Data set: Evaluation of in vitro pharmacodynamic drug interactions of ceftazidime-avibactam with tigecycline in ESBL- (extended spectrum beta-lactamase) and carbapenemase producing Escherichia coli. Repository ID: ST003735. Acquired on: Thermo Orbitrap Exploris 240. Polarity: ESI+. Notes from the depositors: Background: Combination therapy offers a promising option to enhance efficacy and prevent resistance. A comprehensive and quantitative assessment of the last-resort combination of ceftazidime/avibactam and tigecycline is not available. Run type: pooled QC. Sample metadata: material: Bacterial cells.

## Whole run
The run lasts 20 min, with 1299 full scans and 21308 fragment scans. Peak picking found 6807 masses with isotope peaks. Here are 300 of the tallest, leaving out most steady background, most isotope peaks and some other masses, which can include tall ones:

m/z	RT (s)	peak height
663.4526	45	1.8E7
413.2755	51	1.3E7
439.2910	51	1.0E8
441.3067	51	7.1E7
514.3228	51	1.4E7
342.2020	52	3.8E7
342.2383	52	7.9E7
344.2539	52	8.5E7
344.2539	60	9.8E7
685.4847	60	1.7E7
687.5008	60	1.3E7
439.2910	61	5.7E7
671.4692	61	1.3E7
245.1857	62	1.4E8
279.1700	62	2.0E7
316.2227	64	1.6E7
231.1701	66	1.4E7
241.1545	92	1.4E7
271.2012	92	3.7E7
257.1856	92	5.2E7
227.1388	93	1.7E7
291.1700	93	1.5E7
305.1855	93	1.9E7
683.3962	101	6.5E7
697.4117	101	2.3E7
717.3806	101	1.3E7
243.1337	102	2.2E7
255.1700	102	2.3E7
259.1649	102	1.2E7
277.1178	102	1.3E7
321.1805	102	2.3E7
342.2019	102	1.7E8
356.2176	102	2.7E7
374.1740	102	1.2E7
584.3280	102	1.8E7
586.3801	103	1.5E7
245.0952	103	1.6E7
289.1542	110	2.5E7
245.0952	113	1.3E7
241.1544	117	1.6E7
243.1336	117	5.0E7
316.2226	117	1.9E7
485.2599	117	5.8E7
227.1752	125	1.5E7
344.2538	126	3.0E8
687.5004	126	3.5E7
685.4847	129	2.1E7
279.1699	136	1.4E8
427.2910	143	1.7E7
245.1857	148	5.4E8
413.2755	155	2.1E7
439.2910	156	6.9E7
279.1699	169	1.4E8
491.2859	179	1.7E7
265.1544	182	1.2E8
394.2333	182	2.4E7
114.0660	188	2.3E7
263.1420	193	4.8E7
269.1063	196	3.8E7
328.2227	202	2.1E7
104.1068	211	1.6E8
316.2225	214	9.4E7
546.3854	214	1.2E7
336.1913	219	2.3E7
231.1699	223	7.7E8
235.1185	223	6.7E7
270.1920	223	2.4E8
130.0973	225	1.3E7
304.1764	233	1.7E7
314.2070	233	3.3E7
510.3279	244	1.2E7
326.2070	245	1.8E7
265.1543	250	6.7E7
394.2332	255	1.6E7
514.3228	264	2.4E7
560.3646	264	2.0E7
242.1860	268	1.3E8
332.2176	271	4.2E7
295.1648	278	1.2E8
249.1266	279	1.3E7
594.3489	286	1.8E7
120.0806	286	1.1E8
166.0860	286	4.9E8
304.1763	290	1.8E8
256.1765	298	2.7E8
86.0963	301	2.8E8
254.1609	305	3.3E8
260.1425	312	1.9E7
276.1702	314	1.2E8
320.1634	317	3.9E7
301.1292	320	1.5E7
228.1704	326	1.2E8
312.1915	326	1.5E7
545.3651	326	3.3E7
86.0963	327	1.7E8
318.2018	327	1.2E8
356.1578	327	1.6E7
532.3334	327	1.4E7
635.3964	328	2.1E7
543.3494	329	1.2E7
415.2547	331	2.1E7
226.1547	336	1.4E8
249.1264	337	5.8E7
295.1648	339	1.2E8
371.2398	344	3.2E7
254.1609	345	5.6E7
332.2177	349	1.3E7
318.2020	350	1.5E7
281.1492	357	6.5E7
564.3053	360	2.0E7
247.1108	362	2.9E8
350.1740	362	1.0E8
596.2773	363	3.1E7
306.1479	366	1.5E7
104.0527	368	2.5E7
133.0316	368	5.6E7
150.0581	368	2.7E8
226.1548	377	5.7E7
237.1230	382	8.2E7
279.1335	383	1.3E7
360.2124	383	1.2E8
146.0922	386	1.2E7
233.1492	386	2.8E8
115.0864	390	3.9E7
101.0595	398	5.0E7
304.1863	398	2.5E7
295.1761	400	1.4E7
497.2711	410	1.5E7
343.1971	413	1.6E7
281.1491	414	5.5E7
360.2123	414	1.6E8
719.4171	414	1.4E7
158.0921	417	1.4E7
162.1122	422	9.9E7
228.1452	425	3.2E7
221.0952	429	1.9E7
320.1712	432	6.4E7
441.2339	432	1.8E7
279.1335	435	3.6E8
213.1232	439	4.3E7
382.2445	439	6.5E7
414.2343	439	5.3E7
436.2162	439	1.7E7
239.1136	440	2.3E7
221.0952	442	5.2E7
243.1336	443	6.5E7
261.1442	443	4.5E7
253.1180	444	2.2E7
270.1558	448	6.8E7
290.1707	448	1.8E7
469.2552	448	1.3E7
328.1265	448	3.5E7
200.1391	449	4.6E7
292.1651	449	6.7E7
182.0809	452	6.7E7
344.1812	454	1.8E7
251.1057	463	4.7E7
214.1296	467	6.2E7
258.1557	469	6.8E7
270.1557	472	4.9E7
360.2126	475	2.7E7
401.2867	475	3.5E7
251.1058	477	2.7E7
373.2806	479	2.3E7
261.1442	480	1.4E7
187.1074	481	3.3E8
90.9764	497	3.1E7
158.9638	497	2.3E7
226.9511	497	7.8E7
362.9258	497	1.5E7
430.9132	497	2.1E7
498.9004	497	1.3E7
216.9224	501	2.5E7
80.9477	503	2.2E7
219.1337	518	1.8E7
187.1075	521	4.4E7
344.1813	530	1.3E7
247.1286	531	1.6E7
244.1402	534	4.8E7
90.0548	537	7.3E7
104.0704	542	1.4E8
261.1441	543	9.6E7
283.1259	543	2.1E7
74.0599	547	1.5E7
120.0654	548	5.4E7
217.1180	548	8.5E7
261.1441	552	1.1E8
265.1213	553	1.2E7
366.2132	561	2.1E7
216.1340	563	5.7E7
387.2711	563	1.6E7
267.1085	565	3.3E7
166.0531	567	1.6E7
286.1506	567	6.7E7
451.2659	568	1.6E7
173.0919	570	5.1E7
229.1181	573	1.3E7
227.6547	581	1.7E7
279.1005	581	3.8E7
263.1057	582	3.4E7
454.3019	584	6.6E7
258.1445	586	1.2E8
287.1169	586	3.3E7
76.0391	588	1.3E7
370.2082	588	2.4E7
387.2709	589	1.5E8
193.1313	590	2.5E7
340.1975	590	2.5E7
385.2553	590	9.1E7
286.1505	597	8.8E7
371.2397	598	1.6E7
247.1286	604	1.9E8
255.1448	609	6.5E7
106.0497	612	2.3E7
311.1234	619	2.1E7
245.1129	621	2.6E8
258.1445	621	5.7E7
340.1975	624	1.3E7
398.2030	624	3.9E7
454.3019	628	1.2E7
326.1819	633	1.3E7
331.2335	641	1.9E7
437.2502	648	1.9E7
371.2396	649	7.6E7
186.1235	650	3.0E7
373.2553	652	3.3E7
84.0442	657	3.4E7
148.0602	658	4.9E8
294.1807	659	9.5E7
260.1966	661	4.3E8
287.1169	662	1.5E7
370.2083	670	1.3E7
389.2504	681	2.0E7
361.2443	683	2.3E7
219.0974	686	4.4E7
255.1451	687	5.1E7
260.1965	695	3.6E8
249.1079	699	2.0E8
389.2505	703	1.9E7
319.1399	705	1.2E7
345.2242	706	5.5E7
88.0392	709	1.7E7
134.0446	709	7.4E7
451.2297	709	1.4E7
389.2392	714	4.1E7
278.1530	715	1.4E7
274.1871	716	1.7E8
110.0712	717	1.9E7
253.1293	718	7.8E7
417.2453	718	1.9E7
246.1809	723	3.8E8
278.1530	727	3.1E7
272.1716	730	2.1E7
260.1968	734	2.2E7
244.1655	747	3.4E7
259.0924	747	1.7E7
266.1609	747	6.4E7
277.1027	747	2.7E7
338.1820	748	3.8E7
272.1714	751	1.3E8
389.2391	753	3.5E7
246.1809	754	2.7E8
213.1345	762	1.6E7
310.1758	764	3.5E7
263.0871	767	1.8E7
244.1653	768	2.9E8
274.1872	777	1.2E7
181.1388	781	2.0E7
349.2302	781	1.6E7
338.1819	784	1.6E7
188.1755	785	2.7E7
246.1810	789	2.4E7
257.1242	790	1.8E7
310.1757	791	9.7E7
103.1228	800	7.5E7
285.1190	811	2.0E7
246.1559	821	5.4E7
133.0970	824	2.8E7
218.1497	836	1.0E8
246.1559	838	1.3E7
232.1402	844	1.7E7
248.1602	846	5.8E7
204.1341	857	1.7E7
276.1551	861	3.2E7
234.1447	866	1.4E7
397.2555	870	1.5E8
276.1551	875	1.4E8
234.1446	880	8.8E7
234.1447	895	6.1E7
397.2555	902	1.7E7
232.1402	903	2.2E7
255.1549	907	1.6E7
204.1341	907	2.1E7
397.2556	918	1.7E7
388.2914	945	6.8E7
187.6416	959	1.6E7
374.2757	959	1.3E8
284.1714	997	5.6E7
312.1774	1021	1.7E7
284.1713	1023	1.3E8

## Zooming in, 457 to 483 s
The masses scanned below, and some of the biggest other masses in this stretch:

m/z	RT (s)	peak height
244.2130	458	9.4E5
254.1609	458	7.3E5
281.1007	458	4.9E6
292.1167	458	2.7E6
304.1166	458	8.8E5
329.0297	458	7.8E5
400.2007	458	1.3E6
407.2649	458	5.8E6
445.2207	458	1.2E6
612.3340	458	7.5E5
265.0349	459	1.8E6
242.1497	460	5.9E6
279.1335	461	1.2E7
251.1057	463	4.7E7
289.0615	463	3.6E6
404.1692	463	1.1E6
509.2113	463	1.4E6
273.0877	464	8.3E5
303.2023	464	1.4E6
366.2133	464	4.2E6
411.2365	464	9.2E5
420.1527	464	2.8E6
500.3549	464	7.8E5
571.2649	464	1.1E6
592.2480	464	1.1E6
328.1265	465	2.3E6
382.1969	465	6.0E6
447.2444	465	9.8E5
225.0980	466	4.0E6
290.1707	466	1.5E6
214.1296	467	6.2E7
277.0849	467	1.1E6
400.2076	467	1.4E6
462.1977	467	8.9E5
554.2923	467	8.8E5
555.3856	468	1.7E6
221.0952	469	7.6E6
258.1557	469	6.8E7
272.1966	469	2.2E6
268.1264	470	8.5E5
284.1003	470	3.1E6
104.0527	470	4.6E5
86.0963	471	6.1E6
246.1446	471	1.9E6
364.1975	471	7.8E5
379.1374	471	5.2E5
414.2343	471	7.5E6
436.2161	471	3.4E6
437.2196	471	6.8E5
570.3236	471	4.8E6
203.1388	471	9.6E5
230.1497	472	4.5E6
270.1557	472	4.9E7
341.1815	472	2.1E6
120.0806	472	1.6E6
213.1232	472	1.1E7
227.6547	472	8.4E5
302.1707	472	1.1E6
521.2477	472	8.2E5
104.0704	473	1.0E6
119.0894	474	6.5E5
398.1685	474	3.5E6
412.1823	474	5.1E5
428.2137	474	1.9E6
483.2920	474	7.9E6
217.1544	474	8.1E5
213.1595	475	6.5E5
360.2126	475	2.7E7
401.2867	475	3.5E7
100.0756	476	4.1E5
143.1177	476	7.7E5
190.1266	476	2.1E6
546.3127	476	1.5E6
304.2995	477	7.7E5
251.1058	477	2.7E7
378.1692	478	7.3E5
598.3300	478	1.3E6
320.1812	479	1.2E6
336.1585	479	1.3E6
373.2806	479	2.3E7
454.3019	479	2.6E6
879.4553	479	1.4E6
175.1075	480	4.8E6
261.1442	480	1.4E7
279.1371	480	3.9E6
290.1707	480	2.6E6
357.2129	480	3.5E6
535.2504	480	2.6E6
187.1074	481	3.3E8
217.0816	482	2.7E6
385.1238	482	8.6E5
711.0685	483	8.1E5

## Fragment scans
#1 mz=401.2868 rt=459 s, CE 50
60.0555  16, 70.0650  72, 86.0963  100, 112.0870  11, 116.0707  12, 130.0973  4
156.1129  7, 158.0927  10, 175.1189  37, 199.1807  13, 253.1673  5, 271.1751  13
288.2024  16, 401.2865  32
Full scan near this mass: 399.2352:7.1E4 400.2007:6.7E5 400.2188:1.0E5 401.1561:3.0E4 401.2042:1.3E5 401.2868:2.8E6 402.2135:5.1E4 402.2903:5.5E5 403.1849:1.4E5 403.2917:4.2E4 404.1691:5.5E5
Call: [M+H]+ of C18H36N6O4: isoleucylleucylarginine, CCC(C)C(N)C(=O)NC(CC(C)C)C(=O)NC(CCCN=C(N)N)C(=O)O, or an isomer much like it. Likely class: Polypeptides.
Fragment ions:
- 70.0650 = C4H8N+
- 86.0963 = C5H12N+
- 112.0870 = C5H10N3+
- 116.0707 = C5H10NO2+
- 130.0973 = C5H12N3O+
- 156.1129 = C7H14N3O+
- 158.0927 = C6H12N3O2+
- 175.1189 = C6H15N4O2+
- 199.1807 = C11H23N2O+
- 288.2024 = C12H26N5O3+
- 401.2865 = precursor

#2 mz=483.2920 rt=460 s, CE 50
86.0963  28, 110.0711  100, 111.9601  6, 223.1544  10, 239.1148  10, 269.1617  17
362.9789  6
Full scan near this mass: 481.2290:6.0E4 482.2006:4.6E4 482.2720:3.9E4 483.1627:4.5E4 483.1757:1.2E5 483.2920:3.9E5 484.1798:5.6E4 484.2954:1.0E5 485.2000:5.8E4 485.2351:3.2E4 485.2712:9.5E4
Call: Ion C22H39N6O6+, likely [M+H]+ of C22H38N6O6; structure open. Likely class: Polypeptides.
Fragment ions:
- 86.0963 = C5H12N+
- 110.0711 = C5H8N3+
- 239.1148 = C12H17NO4+•
- 269.1617 = C14H23NO4+•

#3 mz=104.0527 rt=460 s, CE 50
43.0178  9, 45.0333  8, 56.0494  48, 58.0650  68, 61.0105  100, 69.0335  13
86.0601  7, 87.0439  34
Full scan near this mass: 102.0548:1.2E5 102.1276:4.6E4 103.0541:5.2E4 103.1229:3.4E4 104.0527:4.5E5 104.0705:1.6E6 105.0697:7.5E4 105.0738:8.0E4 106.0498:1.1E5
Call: Composition C4H10NS+; not identified further. May be an in-source fragment.
Fragment ions:
- 56.0494 = C3H6N+ (CH4S lost)
- 58.0650 = C3H8N+ (CH2S lost)
- 61.0105 = C2H5S+ (C2H5N lost)

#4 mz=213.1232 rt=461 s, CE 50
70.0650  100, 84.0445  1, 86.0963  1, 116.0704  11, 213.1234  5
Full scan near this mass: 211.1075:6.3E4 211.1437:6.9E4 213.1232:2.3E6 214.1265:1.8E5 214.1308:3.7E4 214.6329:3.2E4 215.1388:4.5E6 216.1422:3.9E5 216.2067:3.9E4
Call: Tentatively Pro-Pro, O=C(O)C1CCCN1C(=O)C1CCCN1 or a related isomer (C10H16N2O3, [M+H]+). Likely class: Carboxylic acids and derivatives.
Fragment ions:
- 70.0650 = C4H8N+
- 116.0704 = C5H10NO2+ (C5H7NO lost)
- 213.1234 = precursor

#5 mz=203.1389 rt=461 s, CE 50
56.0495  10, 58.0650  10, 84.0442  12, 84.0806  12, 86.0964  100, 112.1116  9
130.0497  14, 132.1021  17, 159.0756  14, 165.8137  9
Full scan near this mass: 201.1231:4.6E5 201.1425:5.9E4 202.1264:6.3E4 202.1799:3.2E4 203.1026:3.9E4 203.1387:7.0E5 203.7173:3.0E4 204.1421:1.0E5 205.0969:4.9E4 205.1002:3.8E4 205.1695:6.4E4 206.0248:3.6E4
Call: Composition C9H19N2O3+; not identified further. Likely class: Carboxylic acids and derivatives.
Fragment ions:
- 56.0495 = C3H6N+
- 58.0650 = C3H8N+
- 84.0442 = C4H6NO+
- 84.0806 = C5H10N+
- 86.0964 = C5H12N+
- 112.1116 = C7H14N+ (C2H5NO3 lost)
- 130.0497 = C5H8NO3+ (C4H11N lost)
- 132.1021 = C6H14NO2+ (C3H5NO lost)
- 159.0756 = C6H11N2O3+ (C3H8 lost)

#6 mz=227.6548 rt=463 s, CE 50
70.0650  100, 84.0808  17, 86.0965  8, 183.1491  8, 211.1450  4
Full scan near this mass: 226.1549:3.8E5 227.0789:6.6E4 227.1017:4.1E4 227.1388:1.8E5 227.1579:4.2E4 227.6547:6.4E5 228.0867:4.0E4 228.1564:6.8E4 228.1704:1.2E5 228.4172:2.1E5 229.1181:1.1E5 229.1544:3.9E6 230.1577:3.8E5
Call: No confident match or formula.

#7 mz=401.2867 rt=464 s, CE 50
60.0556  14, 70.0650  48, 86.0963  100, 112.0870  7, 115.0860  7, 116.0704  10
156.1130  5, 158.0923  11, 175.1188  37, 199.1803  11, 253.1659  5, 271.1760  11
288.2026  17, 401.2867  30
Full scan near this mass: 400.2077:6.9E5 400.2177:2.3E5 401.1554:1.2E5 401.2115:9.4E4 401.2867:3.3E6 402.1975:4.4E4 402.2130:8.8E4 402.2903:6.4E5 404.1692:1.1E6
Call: [M+H]+ of C18H36N6O4: isoleucylleucylarginine, CCC(C)C(N)C(=O)NC(CC(C)C)C(=O)NC(CCCN=C(N)N)C(=O)O, or an isomer much like it. Likely class: Polypeptides.
Fragment ions:
- 70.0650 = C4H8N+
- 86.0963 = C5H12N+
- 112.0870 = C5H10N3+
- 115.0860 = C5H11N2O+
- 116.0704 = C5H10NO2+
- 156.1130 = C7H14N3O+
- 158.0923 = C6H12N3O2+
- 175.1188 = C6H15N4O2+
- 199.1803 = C11H23N2O+
- 253.1659 = C12H21N4O2+
- 271.1760 = C12H23N4O3+
- 288.2026 = C12H26N5O3+
- 401.2867 = precursor

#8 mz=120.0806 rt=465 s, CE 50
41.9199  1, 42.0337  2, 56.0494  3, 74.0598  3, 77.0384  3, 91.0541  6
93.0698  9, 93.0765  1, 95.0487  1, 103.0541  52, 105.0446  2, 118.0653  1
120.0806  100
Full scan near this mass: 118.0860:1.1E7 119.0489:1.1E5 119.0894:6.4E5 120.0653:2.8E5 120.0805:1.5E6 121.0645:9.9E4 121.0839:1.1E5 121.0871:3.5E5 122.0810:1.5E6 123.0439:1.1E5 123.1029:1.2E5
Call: Composition C8H10N+; not identified further. May be an in-source fragment.
Fragment ions:
- 56.0494 = C3H6N+ (C5H4 lost)
- 77.0384 = C6H5+ (C2H5N lost)
- 91.0541 = C7H7+ (CH3N lost)
- 93.0698 = C7H9+ (HCN lost)
- 103.0541 = C8H7+ (NH3 lost)
- 120.0806 = precursor

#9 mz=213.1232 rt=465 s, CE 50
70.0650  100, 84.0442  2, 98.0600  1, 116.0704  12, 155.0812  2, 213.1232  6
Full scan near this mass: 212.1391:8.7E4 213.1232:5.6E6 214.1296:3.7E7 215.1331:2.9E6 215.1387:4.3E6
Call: Tentatively Pro-Pro, O=C(O)C1CCCN1C(=O)C1CCCN1 or a related isomer (C10H16N2O3, [M+H]+). Likely class: Carboxylic acids and derivatives.
Fragment ions:
- 70.0650 = C4H8N+
- 116.0704 = C5H10NO2+ (C5H7NO lost)
- 213.1232 = precursor

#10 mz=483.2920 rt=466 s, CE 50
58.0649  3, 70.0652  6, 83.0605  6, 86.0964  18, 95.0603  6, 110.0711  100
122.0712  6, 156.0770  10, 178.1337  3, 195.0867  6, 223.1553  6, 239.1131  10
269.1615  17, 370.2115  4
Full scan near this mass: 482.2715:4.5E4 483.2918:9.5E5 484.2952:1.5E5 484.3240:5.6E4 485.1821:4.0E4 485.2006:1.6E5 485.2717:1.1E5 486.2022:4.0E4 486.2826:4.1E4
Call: Ion C22H39N6O6+, likely [M+H]+ of C22H38N6O6; structure open. Likely class: Polypeptides.
Fragment ions:
- 70.0652 = C4H8N+
- 83.0605 = C4H7N2+
- 86.0964 = C5H12N+
- 95.0603 = C5H7N2+
- 110.0711 = C5H8N3+
- 122.0712 = C6H8N3+
- 156.0770 = C6H10N3O2+
- 223.1553 = C11H19N4O+
- 239.1131 = C10H15N4O3+
- 269.1615 = C12H21N4O3+

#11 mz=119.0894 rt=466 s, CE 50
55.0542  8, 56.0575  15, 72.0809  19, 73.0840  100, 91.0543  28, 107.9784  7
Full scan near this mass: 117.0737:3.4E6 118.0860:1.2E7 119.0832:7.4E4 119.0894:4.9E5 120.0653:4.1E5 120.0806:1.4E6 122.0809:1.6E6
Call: Precursor loses CH2O2 to 73.0840.

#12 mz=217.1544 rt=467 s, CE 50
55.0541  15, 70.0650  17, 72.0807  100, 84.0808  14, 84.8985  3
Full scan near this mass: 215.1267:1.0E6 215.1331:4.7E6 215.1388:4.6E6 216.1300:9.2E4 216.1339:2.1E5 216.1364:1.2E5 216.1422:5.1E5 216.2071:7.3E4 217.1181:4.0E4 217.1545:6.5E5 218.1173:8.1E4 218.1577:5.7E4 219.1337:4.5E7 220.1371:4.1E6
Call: Ion C10H21N2O3+, likely [M+H]+ of C10H20N2O3; structure open.
Possible structures for C10H20N2O3 [M+H]+ (probability):
- Valylvaline, CC(C)C(N)C(=O)NC(C(=O)O)C(C)C, p=0.13
- something else, p=0.87
Fragment ions:
- 55.0541 = C4H7+
- 70.0650 = C4H8N+
- 72.0807 = C4H10N+
- 84.0808 = C5H10N+

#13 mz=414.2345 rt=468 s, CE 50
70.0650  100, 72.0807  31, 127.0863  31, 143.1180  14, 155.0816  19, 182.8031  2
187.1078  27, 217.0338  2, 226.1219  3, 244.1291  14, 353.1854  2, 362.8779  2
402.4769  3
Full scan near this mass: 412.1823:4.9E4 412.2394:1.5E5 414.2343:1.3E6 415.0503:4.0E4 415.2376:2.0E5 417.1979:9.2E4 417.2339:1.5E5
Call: Tentatively CC(N)C(=O)NC(C(=O)NCC(=O)N1CCCC1C(=O)NC(C)C(=O)O)C(C)C or a related isomer (C18H31N5O6, [M+H]+). Likely class: Polypeptides.
Possible structures for C18H31N5O6 [M+H]+ (probability):
- CC(N)C(=O)NC(C(=O)NCC(=O)N1CCCC1C(=O)NC(C)C(=O)O)C(C)C, p=0.39
- CC(NC(=O)C1CCCN1C(=O)CNC(=O)C(C)NC(=O)C(N)C(C)C)C(=O)O (in silico), p=0.03
- something else, p=0.58
Fragment ions:
- 70.0650 = C4H8N+
- 72.0807 = C4H10N+
- 127.0863 = C6H11N2O+
- 143.1180 = C7H15N2O+
- 155.0816 = C7H11N2O2+
- 187.1078 = C8H15N2O3+
- 244.1291 = C10H18N3O4+

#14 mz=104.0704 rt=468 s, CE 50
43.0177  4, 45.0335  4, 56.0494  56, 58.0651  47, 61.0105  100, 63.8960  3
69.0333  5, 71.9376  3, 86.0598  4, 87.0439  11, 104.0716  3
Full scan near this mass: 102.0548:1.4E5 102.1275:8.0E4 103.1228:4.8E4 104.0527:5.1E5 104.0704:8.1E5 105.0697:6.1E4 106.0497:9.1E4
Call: Ion C4H10NO2+, likely [M+H]+ of C4H9NO2; structure open.
Possible structures for C4H9NO2 [M+H]+ (probability):
- (3-aminooxetan-3-yl)methanol, NC1(CO)COC1, p=0.11
- something else, p=0.89
Fragment ions:
- 56.0494 = C3H6N+ (CH4O2 lost)
- 58.0651 = C3H8N+ (CH2O2 lost)
- 69.0333 = C4H5O+ (H2O + NH3 lost)
- 87.0439 = C4H7O2+ (NH3 lost)
- 104.0716 = precursor

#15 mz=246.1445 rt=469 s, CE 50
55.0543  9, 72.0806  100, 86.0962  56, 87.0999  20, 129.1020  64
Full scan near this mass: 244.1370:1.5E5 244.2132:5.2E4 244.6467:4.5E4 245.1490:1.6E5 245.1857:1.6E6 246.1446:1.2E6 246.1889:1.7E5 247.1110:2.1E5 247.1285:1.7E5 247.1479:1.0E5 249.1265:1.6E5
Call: Ion C10H20N3O4+, likely [M+H]+ of C10H19N3O4; structure open. Likely class: Carboxylic acids and derivatives.
Fragment ions:
- 55.0543 = C4H7+
- 72.0806 = C4H10N+
- 86.0962 = C5H12N+
- 129.1020 = C6H13N2O+

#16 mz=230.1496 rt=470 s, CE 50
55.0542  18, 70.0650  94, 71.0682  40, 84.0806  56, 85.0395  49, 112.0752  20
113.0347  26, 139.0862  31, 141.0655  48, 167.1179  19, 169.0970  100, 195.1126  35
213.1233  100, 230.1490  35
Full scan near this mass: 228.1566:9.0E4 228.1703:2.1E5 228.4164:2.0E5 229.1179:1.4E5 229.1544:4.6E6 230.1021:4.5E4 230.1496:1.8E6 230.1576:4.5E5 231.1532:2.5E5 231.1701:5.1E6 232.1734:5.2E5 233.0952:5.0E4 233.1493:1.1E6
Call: Appears at about the same time as scan 4, and together they fit one molecule, C10H16N2O3, as [M+H]+ there and [M+NH4]+ here. The ion is then C10H20N3O3+.
Possible structures for C10H19N3O3 [M+H]+ (probability):
- CC(O)C1NC(=O)C(CCCCN)NC1=O (in silico), p=0.13
- something else, p=0.87
Fragment ions:
- 55.0542 = C4H7+
- 70.0650 = C4H8N+
- 84.0806 = C5H10N+
- 85.0395 = C3H5N2O+
- 112.0752 = C6H10NO+
- 113.0347 = C4H5N2O2+
- 139.0862 = C7H11N2O+ (C3H9NO2 lost)
- 141.0655 = C6H9N2O2+ (C4H11NO lost)
- 167.1179 = C9H15N2O+ (CH5NO2 lost)
- 169.0970 = C8H13N2O2+ (C2H7NO lost)
- 195.1126 = C10H15N2O2+ (H2O + NH3 lost)
- 213.1233 = C10H17N2O3+ (NH3 lost)
- 230.1490 = precursor

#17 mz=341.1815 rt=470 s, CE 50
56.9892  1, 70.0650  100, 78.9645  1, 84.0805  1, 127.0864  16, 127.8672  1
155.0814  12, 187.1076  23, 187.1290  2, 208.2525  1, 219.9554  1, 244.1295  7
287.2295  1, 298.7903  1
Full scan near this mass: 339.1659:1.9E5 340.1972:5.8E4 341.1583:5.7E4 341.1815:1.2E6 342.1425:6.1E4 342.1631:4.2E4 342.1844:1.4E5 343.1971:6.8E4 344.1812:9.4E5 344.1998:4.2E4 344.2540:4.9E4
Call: [M+H]+ of C15H24N4O5; probably CC(NC(=O)C1CCCN1C(=O)CNC(=O)C1CCCN1)C(=O)O or a near isomer. Likely class: Polypeptides.
Fragment ions:
- 70.0650 = C4H8N+
- 127.0864 = C6H11N2O+
- 155.0814 = C7H11N2O2+
- 187.1076 = C8H15N2O3+
- 244.1295 = C10H18N3O4+ (C5H7NO lost)

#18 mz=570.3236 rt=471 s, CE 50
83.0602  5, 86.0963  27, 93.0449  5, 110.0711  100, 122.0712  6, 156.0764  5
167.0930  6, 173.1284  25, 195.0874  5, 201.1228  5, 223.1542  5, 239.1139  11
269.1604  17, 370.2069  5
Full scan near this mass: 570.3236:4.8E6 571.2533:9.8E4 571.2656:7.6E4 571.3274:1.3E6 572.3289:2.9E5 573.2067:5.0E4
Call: Ion C25H44N7O8+, likely [M+H]+ of C25H43N7O8; structure open. Likely class: Carboxylic acids and derivatives.
Fragment ions:
- 83.0602 = C4H7N2+
- 86.0963 = C5H12N+
- 93.0449 = C5H5N2+
- 110.0711 = C5H8N3+
- 122.0712 = C6H8N3+
- 156.0764 = C6H10N3O2+
- 167.0930 = C7H11N4O+
- 173.1284 = C8H17N2O2+
- 195.0874 = C8H11N4O2+
- 201.1228 = C9H17N2O3+
- 239.1139 = C10H15N4O3+
- 269.1604 = C12H21N4O3+

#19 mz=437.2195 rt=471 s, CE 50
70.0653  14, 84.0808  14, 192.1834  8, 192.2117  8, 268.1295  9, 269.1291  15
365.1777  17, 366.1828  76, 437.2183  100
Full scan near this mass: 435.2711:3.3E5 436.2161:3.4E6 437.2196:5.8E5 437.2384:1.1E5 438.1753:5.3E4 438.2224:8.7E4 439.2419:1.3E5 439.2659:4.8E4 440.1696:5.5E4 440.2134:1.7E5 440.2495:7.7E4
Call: Tentative composition C18H31N5NaO6+. The selected precursor is its M+1 isotope peak.

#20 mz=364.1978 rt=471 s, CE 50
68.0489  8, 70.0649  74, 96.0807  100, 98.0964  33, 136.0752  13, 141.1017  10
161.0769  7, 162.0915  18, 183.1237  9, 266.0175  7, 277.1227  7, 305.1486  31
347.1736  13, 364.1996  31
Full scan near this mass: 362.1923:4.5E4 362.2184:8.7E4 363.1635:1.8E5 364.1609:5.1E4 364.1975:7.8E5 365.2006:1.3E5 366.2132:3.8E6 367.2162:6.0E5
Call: Ion C17H26N5O4+, likely [M+H]+ of C17H25N5O4; structure open. Likely class: Carboxylic acids and derivatives.
Fragment ions:
- 68.0489 = C4H6N+
- 70.0649 = C4H8N+
- 96.0807 = C6H10N+
- 98.0964 = C6H12N+
- 136.0752 = C8H10NO+
- 141.1017 = C7H13N2O+
- 162.0915 = C10H12NO+
- 183.1237 = C8H15N4O+
- 305.1486 = C16H21N2O4+ (CH5N3 lost)
- 364.1996 = precursor

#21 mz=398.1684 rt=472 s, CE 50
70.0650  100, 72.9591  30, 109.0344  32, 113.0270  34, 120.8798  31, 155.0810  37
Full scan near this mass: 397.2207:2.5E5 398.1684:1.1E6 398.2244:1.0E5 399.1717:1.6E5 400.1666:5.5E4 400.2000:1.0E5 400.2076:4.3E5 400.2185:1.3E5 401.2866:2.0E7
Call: Ion C16H29KN3O6+, likely [M+K]+ of C16H29N3O6; structure open. Another ion of the same compound would help confirm this.
Fragment ions:
- 70.0650 = C4H8N+
- 155.0810 = C7H11N2O2+

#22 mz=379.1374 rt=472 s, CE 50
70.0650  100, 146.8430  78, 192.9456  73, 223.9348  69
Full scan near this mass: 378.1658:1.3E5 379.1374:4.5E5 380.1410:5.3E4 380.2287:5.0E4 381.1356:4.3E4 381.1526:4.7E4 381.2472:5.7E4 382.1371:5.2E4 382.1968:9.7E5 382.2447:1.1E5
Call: Elutes with scan 17, and together they fit one molecule, C15H24N4O5, as [M+H]+ there and [M+K]+ here. So this ion is probably C15H24KN4O5+.

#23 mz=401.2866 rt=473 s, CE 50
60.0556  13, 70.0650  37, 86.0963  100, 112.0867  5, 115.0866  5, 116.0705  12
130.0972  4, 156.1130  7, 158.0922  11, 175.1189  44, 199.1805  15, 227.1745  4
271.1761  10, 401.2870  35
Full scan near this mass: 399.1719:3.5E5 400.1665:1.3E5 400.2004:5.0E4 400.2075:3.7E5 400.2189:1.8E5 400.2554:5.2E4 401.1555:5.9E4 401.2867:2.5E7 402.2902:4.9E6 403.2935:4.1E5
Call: [M+H]+ of C18H36N6O4: isoleucylleucylarginine, CCC(C)C(N)C(=O)NC(CC(C)C)C(=O)NC(CCCN=C(N)N)C(=O)O, or an isomer much like it. Likely class: Polypeptides.
Fragment ions:
- 70.0650 = C4H8N+
- 86.0963 = C5H12N+
- 112.0867 = C5H10N3+
- 115.0866 = C5H11N2O+
- 116.0705 = C5H10NO2+
- 156.1130 = C7H14N3O+
- 158.0922 = C6H12N3O2+
- 175.1189 = C6H15N4O2+
- 199.1805 = C11H23N2O+
- 271.1761 = C12H23N4O3+
- 401.2870 = precursor

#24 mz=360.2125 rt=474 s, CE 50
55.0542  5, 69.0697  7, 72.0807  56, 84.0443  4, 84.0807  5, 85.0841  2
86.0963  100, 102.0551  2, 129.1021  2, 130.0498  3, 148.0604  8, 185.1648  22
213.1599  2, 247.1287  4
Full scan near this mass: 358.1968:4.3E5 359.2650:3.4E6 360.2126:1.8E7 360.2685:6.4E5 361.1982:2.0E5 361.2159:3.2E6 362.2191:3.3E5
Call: Comes out with scan 21, and the two masses fit one molecule, C16H29N3O6, as [M+K]+ there and [M+H]+ here. Tentatively Ile-Val-Glu, CCC(C)C(N)C(=O)NC(C(=O)NC(CCC(=O)O)C(=O)O)C(C)C or a related isomer (C16H29N3O6, [M+H]+). Likely class: Polypeptides.
Possible structures for C16H29N3O6 [M+H]+ (probability):
- Ile-Val-Glu, CCC(C)C(N)C(=O)NC(C(=O)NC(CCC(=O)O)C(=O)O)C(C)C, p=0.30
- Leu-Val-Glu, CC(C)CC(N)C(=O)NC(C(=O)NC(CCC(=O)O)C(=O)O)C(C)C, p=0.06
- Val-Ile-Glu, CCC(C)C(NC(=O)C(N)C(C)C)C(=O)NC(CCC(=O)O)C(=O)O, p=0.04
- something else, p=0.60
Fragment ions:
- 55.0542 = C4H7+
- 69.0697 = C5H9+
- 72.0807 = C4H10N+
- 84.0807 = C5H10N+
- 86.0963 = C5H12N+
- 148.0604 = C5H10NO4+
- 185.1648 = C10H21N2O+

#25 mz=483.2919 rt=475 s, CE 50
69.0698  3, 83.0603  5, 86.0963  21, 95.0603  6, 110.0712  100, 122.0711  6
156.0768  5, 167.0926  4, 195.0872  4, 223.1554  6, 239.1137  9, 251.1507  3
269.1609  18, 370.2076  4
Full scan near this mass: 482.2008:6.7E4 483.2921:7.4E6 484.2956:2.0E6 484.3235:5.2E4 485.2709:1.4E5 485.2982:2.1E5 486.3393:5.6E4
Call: Ion C22H39N6O6+, likely [M+H]+ of C22H38N6O6; structure open. Likely class: Polypeptides.
Fragment ions:
- 83.0603 = C4H7N2+
- 86.0963 = C5H12N+
- 95.0603 = C5H7N2+
- 110.0712 = C5H8N3+
- 122.0711 = C6H8N3+
- 156.0768 = C6H10N3O2+
- 167.0926 = C7H11N4O+
- 195.0872 = C8H11N4O2+
- 223.1554 = C11H19N4O+
- 239.1137 = C10H15N4O3+
- 269.1609 = C12H21N4O3+
- 370.2076 = C16H28N5O5+

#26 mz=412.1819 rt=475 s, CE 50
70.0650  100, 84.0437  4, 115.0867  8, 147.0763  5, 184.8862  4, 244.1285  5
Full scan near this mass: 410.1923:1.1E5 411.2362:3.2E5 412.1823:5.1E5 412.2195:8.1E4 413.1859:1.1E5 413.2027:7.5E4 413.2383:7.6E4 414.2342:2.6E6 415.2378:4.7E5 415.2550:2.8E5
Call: Ion C17H26N5O7+, likely [M+H]+ of C17H25N5O7; structure open. Likely class: Polypeptides.
Possible structures for C17H25N5O7 [M+H]+ (probability):
- CC(NC(=O)C1CCCN1C(=O)CNC(=O)C1CCC(=O)N1)C(=O)NCC(=O)O (in silico), p=0.22
- something else, p=0.78
Fragment ions:
- 70.0650 = C4H8N+
- 115.0867 = C5H11N2O+
- 147.0763 = C5H11N2O3+
- 244.1285 = C10H18N3O4+

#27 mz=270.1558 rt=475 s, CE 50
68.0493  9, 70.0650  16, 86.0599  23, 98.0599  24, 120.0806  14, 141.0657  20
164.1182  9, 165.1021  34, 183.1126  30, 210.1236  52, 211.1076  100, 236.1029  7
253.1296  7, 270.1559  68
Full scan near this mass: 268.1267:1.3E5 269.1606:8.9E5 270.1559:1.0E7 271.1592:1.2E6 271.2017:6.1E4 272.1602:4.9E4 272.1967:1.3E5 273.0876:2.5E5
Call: Ion C11H20N5O3+, likely [M+H]+ of C11H19N5O3; structure open. Likely class: Carboxylic acids and derivatives.
Possible structures for C11H19N5O3 [M+H]+ (probability):
- N=C(N)NCCCC1NC(=O)C2CC(O)CN2C1=O (in silico), p=0.20
- something else, p=0.80
Fragment ions:
- 68.0493 = C4H6N+
- 70.0650 = C4H8N+
- 86.0599 = C4H8NO+
- 98.0599 = C5H8NO+
- 120.0806 = C8H10N+
- 141.0657 = C6H9N2O2+
- 164.1182 = C9H14N3+
- 165.1021 = C9H13N2O+
- 183.1126 = C9H15N2O2+ (C2H5N3O lost)
- 210.1236 = C10H16N3O2+ (CH4N2O lost)
- 211.1076 = C10H15N2O3+ (CH5N3 lost)
- 253.1296 = C11H17N4O3+ (NH3 lost)
- 270.1559 = precursor

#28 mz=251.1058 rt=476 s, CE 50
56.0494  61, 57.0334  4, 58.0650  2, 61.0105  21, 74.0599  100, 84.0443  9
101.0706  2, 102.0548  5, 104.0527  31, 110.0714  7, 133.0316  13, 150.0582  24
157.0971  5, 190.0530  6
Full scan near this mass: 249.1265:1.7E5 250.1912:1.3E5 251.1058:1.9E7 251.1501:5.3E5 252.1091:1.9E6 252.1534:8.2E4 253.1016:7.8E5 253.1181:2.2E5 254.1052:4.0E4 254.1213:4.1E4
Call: [M+H]+ of C9H18N2O4S. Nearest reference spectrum Thr-Met, CSCCC(NC(=O)C(N)C(C)O)C(=O)O; the fit is partial, so an isomer is as likely. (Organic acids and derivatives > Carboxylic acids and derivatives).
Fragment ions:
- 56.0494 = C3H6N+
- 57.0334 = C3H5O+
- 58.0650 = C3H8N+
- 61.0105 = C2H5S+
- 74.0599 = C3H8NO+
- 84.0443 = C4H6NO+
- 101.0706 = C4H9N2O+
- 102.0548 = C4H8NO2+
- 104.0527 = C4H10NS+
- 133.0316 = C5H9O2S+
- 150.0582 = C5H12NO2S+
- 157.0971 = C7H13N2O2+ (C2H6O2S lost)
- 190.0530 = C7H12NO3S+ (C2H7NO lost)

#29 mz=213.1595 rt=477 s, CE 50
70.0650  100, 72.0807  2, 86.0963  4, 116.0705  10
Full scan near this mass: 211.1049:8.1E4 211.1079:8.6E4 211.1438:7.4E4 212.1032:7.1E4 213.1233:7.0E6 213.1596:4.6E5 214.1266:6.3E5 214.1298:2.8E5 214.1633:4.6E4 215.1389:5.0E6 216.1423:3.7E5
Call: Composition C11H21N2O2+; not identified further.
Fragment ions:
- 70.0650 = C4H8N+
- 86.0963 = C5H12N+
- 116.0705 = C5H10NO2+ (C6H11N lost)

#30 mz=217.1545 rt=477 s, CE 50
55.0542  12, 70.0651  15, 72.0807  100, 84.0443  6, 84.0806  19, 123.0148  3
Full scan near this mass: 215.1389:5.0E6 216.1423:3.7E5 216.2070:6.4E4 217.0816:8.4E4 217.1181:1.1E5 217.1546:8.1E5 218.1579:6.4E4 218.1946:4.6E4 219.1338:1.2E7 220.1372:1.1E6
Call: Ion C10H21N2O3+, likely [M+H]+ of C10H20N2O3; structure open.
Possible structures for C10H20N2O3 [M+H]+ (probability):
- Valylvaline, CC(C)C(N)C(=O)NC(C(=O)O)C(C)C, p=0.13
- something else, p=0.87
Fragment ions:
- 55.0542 = C4H7+
- 70.0651 = C4H8N+
- 72.0807 = C4H10N+
- 84.0443 = C4H6NO+
- 84.0806 = C5H10N+

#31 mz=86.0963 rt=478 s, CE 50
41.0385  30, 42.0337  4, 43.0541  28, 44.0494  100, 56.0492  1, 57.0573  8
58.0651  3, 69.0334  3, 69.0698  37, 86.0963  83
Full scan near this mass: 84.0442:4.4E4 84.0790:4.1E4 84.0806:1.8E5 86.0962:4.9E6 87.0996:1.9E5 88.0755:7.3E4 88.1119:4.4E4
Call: Composition C5H12N+; not identified further. May be an in-source fragment.
Fragment ions:
- 41.0385 = C3H5+ (C2H7N lost)
- 43.0541 = C3H7+ (C2H5N lost)
- 44.0494 = C2H6N+ (C3H6 lost)
- 69.0698 = C5H9+ (NH3 lost)
- 86.0963 = precursor

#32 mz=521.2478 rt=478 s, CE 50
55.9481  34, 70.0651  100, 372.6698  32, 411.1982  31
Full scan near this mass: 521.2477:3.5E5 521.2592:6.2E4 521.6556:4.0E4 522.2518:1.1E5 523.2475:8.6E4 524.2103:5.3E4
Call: This mass peaks at the same time as that of scan 2, and together they fit one molecule, C22H38N6O6, as [M+H]+ there and [M+K]+ here. The ion is then C22H38KN6O6+.
Fragment ions:
- 70.0651 = C4H8N+
- 411.1982 = C17H27N6O6+

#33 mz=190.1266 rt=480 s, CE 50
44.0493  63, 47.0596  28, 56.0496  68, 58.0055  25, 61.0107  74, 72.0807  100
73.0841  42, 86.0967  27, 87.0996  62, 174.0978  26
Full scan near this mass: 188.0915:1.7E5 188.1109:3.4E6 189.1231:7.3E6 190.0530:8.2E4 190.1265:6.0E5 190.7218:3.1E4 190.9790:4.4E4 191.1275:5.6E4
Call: Composition C8H17N2O3+; not identified further. The selected precursor is its M+1 isotope peak.

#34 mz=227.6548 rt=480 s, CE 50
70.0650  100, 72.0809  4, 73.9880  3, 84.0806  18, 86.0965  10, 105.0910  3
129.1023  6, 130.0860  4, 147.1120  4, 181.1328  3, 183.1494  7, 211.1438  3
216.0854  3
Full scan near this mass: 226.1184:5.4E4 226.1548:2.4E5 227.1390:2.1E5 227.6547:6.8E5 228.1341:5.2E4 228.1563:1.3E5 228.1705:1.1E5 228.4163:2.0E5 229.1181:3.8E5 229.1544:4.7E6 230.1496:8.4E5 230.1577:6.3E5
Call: Unassigned.

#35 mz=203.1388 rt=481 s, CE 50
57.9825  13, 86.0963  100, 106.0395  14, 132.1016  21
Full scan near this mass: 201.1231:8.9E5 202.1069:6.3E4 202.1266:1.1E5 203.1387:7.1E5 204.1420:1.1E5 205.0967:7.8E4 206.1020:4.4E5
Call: Ion C9H19N2O3+, likely [M+H]+ of C9H18N2O3; structure open. Likely class: Carboxylic acids and derivatives.
Fragment ions:
- 86.0963 = C5H12N+
- 132.1016 = C6H14NO2+ (C3H5NO lost)

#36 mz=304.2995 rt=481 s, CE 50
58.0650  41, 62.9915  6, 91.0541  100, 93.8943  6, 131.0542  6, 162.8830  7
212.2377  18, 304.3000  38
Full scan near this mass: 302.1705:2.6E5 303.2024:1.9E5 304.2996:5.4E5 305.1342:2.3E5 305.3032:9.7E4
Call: Composition C21H38N+; not identified further. Likely class: Benzene and substituted derivatives.
Fragment ions:
- 58.0650 = C3H8N+
- 91.0541 = C7H7+
- 212.2377 = C14H30N+ (C7H8 lost)
- 304.3000 = precursor

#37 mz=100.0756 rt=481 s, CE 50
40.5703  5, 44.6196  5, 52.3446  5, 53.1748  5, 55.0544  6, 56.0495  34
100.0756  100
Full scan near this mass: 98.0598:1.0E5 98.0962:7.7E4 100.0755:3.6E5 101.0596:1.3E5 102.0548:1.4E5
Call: Composition C5H10NO+; not identified further.
Fragment ions:
- 55.0544 = C4H7+ (CH3NO lost)
- 56.0495 = C3H6N+ (C2H4O lost)
- 100.0756 = precursor

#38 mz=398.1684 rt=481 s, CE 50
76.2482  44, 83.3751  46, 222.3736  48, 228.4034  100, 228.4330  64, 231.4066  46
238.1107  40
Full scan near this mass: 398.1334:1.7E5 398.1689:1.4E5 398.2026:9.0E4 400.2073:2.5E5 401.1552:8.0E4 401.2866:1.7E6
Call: Comes out with scan 24, and the two masses fit one molecule, C16H29N3O6, as [M+H]+ there and [M+K]+ here. So this ion is probably C16H29KN3O6+.

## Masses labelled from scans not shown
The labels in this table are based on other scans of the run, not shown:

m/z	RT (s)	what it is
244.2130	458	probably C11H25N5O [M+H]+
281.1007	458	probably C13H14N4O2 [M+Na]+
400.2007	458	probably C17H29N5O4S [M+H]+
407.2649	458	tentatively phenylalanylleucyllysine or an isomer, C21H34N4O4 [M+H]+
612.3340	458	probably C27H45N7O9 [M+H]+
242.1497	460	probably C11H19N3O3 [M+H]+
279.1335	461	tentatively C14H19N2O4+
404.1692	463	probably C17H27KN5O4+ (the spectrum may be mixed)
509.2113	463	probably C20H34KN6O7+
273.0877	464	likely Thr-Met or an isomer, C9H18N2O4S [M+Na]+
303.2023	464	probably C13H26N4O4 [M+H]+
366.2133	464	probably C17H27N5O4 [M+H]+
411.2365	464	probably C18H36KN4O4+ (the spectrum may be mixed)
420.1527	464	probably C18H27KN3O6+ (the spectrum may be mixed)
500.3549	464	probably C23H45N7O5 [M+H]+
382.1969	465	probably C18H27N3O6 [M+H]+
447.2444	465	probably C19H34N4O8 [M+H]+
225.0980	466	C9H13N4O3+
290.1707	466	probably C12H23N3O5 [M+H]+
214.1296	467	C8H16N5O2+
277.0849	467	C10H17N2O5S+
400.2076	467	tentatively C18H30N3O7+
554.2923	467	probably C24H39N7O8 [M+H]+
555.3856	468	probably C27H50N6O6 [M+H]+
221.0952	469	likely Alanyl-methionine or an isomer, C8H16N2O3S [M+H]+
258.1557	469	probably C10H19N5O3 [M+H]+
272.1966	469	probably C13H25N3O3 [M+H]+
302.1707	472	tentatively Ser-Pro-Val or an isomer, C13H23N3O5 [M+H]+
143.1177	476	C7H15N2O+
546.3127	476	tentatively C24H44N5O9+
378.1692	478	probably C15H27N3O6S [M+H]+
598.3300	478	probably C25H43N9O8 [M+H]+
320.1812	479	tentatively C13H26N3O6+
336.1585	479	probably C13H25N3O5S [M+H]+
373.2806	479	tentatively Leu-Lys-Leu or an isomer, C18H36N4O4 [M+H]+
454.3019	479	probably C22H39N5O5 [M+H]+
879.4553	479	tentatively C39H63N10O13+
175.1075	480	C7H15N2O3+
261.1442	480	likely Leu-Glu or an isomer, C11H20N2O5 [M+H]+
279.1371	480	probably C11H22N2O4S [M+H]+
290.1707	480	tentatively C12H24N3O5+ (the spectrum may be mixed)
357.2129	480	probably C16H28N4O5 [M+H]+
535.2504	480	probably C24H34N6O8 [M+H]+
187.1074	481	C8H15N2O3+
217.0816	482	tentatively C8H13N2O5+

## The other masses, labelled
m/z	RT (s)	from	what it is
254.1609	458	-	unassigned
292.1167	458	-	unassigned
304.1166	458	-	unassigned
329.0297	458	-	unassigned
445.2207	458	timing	probably [M+K]+ of the molecule that gives 407.2649 (tentatively phenylalanylleucyllysine or an isomer)
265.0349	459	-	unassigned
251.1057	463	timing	probably [M+H]+ of the molecule that gives 273.0877 (likely Thr-Met or an isomer)
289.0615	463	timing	probably [M+K]+ of the molecule that gives 273.0877 (likely Thr-Met or an isomer)
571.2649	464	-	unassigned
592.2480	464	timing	probably [M+K]+ of the molecule that gives 554.2923 (C24H39N7O8)
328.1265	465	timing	probably [M+K]+ of the molecule that gives 290.1707 (C12H23N3O5)
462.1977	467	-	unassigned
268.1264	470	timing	probably [M+Na]+ of the molecule that gives 246.1446 (C10H19N3O4)
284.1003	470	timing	probably [M+K]+ of the molecule that gives 246.1446 (C10H19N3O4)
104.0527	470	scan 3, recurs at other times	C4H10NS+ (perhaps background, or a peak's tail)
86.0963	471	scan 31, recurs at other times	C5H12N+ (perhaps background, or a peak's tail)
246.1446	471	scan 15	probably C10H19N3O4 [M+H]+
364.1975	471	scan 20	probably C17H25N5O4 [M+H]+
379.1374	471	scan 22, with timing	probably [M+K]+ of the molecule that gives 341.1815 (likely CC(NC(=O)C1CCCN1C(=O)CNC(=O)C1CCCN1)C(=O)O or an isomer)
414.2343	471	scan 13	tentatively CC(N)C(=O)NC(C(=O)NCC(=O)N1CCCC1C(=O)NC(C)C(=O)O)C(C)C or an isomer, C18H31N5O6 [M+H]+
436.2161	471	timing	probably [M+Na]+ of the molecule that gives 414.2343 (C18H31N5O6)
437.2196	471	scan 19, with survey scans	probably an isotope peak of 436.2161
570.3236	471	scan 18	probably C25H43N7O8 [M+H]+
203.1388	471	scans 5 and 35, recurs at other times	probably C9H18N2O3 [M+H]+ (perhaps background, or a peak's tail)
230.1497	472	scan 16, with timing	probably [M+NH4]+ of the molecule that gives 213.1232 (tentatively Pro-Pro or an isomer)
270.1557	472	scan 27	probably C11H19N5O3 [M+H]+
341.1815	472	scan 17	likely CC(NC(=O)C1CCCN1C(=O)CNC(=O)C1CCCN1)C(=O)O or an isomer, C15H24N4O5 [M+H]+
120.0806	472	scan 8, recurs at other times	C8H10N+ (perhaps background, or a peak's tail)
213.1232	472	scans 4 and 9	tentatively Pro-Pro or an isomer, C10H16N2O3 [M+H]+
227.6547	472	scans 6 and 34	unassigned
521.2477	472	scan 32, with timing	probably [M+K]+ of the molecule that gives 483.2920 (C22H38N6O6)
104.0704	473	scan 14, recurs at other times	probably C4H9NO2 [M+H]+ (perhaps background, or a peak's tail)
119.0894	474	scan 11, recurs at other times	unassigned (perhaps background, or a peak's tail)
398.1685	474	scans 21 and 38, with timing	probably [M+K]+ of the molecule that gives 360.2126 (tentatively Ile-Val-Glu or an isomer)
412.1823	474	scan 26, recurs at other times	probably C17H25N5O7 [M+H]+ (perhaps background, or a peak's tail)
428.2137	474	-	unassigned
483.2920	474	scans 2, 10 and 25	probably C22H38N6O6 [M+H]+
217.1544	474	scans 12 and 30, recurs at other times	probably C10H20N2O3 [M+H]+ (perhaps background, or a peak's tail)
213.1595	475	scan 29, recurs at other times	C11H21N2O2+ (perhaps background, or a peak's tail)
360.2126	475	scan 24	tentatively Ile-Val-Glu or an isomer, C16H29N3O6 [M+H]+
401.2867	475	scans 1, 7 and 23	isoleucylleucylarginine or an isomer, C18H36N6O4 [M+H]+
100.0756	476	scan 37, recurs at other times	C5H10NO+ (perhaps background, or a peak's tail)
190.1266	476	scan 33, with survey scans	probably an isotope peak of 189.1232
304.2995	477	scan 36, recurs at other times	C21H38N+ (perhaps background, or a peak's tail)
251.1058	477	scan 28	tentatively Thr-Met or an isomer, C9H18N2O4S [M+H]+
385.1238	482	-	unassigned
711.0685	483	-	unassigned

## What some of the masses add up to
- At 458 s, 2 masses probably come from one molecule, tentatively phenylalanylleucyllysine or an isomer (C21H34N4O4): 407.2649 [M+H]+ and 445.2207 [M+K]+.
- At 464 s, 3 masses probably come from one molecule, likely Thr-Met or an isomer (C9H18N2O4S): 273.0877 [M+Na]+, 251.1057 [M+H]+ and 289.0615 [M+K]+.
- At 466 s, 2 masses probably come from one molecule, C12H23N3O5: 290.1707 [M+H]+ and 328.1265 [M+K]+.
- At 467 s, 2 masses probably come from one molecule, C24H39N7O8: 554.2923 [M+H]+ and 592.2480 [M+K]+.
- At 471 s, 2 masses probably come from one molecule, tentatively CC(N)C(=O)NC(C(=O)NCC(=O)N1CCCC1C(=O)NC(C)C(=O)O)C(C)C or an isomer (C18H31N5O6): 414.2343 [M+H]+ and 436.2161 [M+Na]+.
- At 471 s, 3 masses probably come from one molecule, C10H19N3O4: 246.1446 [M+H]+, 268.1264 [M+Na]+ and 284.1003 [M+K]+.
- At 472 s, 2 masses probably come from one molecule, likely CC(NC(=O)C1CCCN1C(=O)CNC(=O)C1CCCN1)C(=O)O or an isomer (C15H24N4O5): 341.1815 [M+H]+ and 379.1374 [M+K]+.
- At 472 s, 2 masses probably come from one molecule, tentatively Pro-Pro or an isomer (C10H16N2O3): 213.1232 [M+H]+ and 230.1497 [M+NH4]+.
- At 474 s, 2 masses probably come from one molecule, C22H38N6O6: 483.2920 [M+H]+ and 521.2477 [M+K]+.
- At 475 s, 2 masses probably come from one molecule, tentatively Ile-Val-Glu or an isomer (C16H29N3O6): 360.2126 [M+H]+ and 398.1685 [M+K]+.